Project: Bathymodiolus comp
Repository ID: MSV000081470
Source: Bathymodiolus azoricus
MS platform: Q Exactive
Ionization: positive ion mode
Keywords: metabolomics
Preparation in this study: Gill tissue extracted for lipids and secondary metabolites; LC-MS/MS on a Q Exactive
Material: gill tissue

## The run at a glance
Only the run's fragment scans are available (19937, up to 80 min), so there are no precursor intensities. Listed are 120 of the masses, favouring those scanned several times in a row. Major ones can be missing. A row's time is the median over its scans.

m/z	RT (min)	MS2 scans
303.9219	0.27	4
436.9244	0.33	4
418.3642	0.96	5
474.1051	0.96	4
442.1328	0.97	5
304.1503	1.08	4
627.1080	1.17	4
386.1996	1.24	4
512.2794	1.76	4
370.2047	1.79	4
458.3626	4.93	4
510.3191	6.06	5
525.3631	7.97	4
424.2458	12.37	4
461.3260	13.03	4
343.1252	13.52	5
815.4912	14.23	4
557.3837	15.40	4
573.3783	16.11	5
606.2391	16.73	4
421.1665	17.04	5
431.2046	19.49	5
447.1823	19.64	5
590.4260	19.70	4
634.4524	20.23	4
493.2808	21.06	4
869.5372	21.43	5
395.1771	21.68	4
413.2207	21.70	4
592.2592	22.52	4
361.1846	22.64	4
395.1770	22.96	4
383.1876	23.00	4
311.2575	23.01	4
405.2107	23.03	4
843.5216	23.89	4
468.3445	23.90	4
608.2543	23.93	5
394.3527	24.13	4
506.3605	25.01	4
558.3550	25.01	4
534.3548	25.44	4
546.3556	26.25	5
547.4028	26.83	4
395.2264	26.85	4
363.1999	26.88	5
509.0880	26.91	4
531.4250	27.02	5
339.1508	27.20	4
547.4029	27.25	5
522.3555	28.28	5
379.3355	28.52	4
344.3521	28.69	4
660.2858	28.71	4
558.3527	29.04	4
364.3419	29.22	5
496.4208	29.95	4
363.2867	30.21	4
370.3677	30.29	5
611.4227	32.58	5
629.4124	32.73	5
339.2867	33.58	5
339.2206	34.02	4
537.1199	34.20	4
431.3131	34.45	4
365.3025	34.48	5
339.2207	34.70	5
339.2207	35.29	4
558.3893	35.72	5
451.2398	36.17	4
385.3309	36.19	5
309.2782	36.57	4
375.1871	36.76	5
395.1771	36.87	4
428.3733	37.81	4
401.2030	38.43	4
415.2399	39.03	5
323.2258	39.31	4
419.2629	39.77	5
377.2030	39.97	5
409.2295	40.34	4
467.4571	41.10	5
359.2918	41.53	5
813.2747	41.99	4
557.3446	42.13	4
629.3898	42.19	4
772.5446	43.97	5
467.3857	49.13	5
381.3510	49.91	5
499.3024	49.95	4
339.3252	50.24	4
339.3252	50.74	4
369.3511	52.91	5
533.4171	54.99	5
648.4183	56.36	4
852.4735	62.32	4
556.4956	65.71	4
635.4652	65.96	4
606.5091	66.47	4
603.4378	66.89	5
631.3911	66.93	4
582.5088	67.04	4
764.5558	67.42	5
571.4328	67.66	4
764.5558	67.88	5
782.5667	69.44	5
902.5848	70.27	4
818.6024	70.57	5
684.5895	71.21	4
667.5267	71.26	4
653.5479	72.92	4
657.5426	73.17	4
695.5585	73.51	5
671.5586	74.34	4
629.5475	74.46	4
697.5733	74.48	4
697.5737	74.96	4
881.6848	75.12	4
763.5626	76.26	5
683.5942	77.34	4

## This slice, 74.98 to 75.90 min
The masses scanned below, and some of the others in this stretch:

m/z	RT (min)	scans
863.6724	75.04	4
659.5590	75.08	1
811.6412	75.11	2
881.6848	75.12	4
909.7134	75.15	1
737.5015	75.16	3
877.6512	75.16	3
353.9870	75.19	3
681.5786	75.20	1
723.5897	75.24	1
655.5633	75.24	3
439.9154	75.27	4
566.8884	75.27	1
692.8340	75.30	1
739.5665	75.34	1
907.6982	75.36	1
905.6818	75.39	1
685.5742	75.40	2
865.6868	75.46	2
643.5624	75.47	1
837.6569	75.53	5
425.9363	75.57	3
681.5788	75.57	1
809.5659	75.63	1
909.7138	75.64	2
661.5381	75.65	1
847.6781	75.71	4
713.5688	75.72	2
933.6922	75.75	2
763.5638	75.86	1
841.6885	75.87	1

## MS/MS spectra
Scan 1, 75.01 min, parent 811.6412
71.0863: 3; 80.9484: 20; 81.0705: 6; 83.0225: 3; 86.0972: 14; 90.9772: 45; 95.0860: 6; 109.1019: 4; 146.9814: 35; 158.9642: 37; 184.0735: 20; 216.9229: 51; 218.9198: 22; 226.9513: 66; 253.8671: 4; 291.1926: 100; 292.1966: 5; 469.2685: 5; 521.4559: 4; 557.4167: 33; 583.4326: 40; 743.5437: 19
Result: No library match. No formula scored well. By mass alone: 95.0860 C7H11+, 86.0972 C5H12N+, 81.0705 C6H9+.

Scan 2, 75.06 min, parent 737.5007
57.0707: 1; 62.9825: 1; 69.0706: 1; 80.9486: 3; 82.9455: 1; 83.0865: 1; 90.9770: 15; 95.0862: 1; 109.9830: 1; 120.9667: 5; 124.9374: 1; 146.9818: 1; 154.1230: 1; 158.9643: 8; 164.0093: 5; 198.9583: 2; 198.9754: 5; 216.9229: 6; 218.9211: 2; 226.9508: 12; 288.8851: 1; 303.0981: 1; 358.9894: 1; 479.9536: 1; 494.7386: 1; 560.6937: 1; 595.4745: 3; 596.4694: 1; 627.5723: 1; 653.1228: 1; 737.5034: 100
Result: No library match. No formula scored well. By mass alone: 154.1230 C9H16NO+, 95.0862 C7H11+, 69.0706 C5H9+.

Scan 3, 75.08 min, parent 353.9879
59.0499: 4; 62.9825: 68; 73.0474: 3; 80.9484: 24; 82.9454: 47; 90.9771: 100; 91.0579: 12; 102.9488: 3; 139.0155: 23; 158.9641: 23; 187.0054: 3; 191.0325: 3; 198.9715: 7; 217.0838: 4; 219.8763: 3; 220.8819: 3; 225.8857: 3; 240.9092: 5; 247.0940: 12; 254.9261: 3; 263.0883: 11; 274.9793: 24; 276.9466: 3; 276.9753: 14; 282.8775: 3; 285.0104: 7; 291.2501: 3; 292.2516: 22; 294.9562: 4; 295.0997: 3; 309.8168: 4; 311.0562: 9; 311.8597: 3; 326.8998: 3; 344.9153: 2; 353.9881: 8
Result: Reads as inorganic or metal-containing ion. (p = 0.80)

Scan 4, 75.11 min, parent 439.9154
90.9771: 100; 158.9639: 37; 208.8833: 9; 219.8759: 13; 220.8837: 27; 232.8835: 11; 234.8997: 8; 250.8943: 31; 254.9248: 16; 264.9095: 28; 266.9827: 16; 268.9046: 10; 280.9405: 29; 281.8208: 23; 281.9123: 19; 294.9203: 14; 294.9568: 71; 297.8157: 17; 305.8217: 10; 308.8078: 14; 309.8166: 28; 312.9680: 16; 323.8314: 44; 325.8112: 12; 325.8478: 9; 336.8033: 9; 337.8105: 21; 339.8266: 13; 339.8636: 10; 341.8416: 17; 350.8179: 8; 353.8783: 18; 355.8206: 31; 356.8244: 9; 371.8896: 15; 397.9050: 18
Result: Reads as inorganic or metal-containing ion. (p = 0.80)

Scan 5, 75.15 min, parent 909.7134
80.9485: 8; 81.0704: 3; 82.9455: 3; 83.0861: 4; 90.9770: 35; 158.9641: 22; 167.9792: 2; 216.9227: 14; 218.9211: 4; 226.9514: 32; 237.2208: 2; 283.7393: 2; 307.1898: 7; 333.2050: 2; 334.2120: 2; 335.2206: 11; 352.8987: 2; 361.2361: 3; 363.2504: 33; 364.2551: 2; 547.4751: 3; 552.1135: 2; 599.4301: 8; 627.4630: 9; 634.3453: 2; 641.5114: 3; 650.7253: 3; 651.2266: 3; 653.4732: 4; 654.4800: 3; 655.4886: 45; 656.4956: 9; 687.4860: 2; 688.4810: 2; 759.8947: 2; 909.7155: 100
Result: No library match. No formula scored well. By mass alone: 83.0861 C6H11+, 81.0704 C6H9+.

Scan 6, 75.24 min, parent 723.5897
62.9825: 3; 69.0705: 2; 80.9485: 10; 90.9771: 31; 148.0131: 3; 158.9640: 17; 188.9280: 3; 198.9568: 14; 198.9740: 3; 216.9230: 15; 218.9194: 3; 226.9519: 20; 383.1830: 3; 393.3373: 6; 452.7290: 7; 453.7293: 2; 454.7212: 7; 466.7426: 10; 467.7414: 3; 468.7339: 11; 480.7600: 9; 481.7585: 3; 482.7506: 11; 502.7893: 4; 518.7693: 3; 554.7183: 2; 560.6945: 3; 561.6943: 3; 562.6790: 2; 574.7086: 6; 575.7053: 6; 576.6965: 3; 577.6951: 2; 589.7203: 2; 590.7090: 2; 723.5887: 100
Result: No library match. No formula scored well. By mass alone: 69.0705 C5H9+.

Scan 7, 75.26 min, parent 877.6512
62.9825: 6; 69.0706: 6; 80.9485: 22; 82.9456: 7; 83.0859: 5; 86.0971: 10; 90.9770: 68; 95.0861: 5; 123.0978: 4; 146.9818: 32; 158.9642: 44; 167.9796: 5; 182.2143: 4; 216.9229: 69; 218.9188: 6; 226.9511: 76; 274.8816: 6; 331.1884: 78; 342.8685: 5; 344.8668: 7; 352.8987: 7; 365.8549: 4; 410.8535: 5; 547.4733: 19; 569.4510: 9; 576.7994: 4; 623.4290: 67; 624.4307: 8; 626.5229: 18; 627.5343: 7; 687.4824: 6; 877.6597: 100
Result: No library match. No formula scored well. By mass alone: 95.0861 C7H11+, 86.0971 C5H12N+, 83.0859 C6H11+, 69.0706 C5H9+.

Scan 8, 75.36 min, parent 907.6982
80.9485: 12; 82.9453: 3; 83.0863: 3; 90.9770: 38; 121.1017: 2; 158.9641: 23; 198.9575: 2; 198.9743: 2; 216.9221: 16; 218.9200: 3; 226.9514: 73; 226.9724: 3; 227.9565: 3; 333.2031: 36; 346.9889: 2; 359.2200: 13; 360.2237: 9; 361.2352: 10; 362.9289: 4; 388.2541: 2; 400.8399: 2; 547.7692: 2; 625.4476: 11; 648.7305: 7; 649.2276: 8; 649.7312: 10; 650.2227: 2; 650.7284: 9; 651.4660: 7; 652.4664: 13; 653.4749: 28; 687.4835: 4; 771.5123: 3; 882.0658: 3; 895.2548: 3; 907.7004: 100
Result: Tentative composition C55H96NaO8+.

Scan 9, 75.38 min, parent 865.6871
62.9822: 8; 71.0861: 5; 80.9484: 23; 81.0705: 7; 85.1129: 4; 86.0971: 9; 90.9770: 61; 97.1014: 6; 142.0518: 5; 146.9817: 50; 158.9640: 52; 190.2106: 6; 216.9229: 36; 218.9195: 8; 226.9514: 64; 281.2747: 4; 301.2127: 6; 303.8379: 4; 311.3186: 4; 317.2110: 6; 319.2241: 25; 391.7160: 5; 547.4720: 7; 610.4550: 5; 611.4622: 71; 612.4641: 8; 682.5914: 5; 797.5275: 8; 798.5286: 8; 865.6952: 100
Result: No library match. No formula scored well. By mass alone: 97.1014 C7H13+, 86.0971 C5H12N+, 81.0705 C6H9+, 71.0861 C5H11+.

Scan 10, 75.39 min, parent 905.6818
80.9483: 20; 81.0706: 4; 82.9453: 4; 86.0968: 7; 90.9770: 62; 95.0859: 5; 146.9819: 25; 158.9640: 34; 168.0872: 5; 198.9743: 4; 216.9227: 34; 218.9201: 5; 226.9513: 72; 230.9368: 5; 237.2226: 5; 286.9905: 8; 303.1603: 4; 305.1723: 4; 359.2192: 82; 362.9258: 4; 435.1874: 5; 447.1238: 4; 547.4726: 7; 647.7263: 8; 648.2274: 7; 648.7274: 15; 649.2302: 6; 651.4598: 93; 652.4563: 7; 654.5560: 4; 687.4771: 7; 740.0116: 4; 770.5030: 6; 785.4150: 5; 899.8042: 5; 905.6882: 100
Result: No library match. No formula scored well. By mass alone: 95.0859 C7H11+, 86.0968 C5H12N+.

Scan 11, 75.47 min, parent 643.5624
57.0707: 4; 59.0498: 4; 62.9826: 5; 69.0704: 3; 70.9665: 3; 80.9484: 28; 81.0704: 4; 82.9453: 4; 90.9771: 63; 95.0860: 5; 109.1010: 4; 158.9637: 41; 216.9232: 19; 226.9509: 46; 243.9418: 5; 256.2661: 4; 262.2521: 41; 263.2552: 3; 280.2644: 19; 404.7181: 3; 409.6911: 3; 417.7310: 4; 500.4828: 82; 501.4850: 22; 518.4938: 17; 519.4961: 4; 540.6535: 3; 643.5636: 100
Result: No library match. No formula scored well. By mass alone: 95.0860 C7H11+, 81.0704 C6H9+.

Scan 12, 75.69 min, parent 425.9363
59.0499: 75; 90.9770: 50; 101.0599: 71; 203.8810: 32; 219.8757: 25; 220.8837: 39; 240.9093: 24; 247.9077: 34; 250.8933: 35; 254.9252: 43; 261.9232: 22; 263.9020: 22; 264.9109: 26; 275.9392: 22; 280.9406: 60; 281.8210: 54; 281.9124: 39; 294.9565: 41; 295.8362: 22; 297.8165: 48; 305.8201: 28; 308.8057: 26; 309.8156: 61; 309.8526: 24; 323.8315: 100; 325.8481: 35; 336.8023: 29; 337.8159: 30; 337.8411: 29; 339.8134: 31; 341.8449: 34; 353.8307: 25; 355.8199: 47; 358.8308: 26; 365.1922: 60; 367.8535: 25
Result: Reads as inorganic or metal-containing ion. (p = 0.80)

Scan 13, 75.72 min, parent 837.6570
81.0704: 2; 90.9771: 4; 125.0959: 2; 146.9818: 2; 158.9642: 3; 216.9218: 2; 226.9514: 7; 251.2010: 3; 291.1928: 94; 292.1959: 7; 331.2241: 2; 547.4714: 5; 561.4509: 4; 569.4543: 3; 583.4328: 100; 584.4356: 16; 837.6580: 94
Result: Tentative composition C51H90NaO7+.
Annotated peaks:
- m/z 291.1928 C16H28NaO3+
- m/z 547.4714 C33H64NaO4+
- m/z 583.4328 C35H60NaO5+
- m/z 837.6580 C51H90NaO7+ (precursor)

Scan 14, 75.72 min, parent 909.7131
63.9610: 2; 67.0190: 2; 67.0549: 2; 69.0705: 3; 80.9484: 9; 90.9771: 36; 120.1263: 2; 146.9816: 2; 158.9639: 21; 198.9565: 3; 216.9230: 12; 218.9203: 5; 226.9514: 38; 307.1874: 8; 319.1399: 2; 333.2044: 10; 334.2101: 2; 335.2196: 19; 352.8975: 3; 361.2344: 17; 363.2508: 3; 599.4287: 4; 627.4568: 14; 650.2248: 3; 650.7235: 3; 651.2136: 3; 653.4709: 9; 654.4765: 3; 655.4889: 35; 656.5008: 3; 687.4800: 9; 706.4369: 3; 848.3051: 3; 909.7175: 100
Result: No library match. No formula scored well. By mass alone: 69.0705 C5H9+, 67.0549 C5H7+.

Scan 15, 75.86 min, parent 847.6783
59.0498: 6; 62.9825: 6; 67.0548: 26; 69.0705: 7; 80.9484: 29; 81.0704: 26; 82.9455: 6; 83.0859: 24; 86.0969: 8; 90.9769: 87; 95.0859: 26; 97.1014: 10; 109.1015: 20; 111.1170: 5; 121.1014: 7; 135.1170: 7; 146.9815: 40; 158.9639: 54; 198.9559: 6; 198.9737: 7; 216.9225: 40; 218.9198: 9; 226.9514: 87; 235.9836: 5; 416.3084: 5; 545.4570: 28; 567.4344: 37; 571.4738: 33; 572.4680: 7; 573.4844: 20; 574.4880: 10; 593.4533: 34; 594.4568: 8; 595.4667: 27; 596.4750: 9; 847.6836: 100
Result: Composition C53H92NaO6+; not identified further.

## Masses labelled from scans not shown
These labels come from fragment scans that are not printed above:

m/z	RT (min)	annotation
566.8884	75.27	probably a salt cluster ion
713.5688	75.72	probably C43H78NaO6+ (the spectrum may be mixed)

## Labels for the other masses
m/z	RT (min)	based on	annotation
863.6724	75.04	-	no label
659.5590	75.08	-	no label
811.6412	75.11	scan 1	no label
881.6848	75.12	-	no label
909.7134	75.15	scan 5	no label
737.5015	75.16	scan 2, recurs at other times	no label (perhaps background, or a peak's tail)
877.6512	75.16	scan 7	no label
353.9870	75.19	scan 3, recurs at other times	probably an inorganic or metal-containing ion (perhaps background, or a peak's tail)
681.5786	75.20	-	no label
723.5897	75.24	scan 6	no label
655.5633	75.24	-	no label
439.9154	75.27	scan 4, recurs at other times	probably an inorganic or metal-containing ion (perhaps background, or a peak's tail)
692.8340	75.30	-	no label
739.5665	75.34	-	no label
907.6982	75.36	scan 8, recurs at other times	tentatively C55H96NaO8+ (perhaps background, or a peak's tail)
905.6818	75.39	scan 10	no label
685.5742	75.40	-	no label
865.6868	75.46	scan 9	no label
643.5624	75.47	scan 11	no label
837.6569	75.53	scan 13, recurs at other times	tentatively C51H90NaO7+ (perhaps background, or a peak's tail)
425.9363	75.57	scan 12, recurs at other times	probably an inorganic or metal-containing ion (perhaps background, or a peak's tail)
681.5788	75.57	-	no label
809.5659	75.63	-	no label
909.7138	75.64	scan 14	no label
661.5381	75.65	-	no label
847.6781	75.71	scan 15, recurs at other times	probably C53H92NaO6+ (perhaps background, or a peak's tail)
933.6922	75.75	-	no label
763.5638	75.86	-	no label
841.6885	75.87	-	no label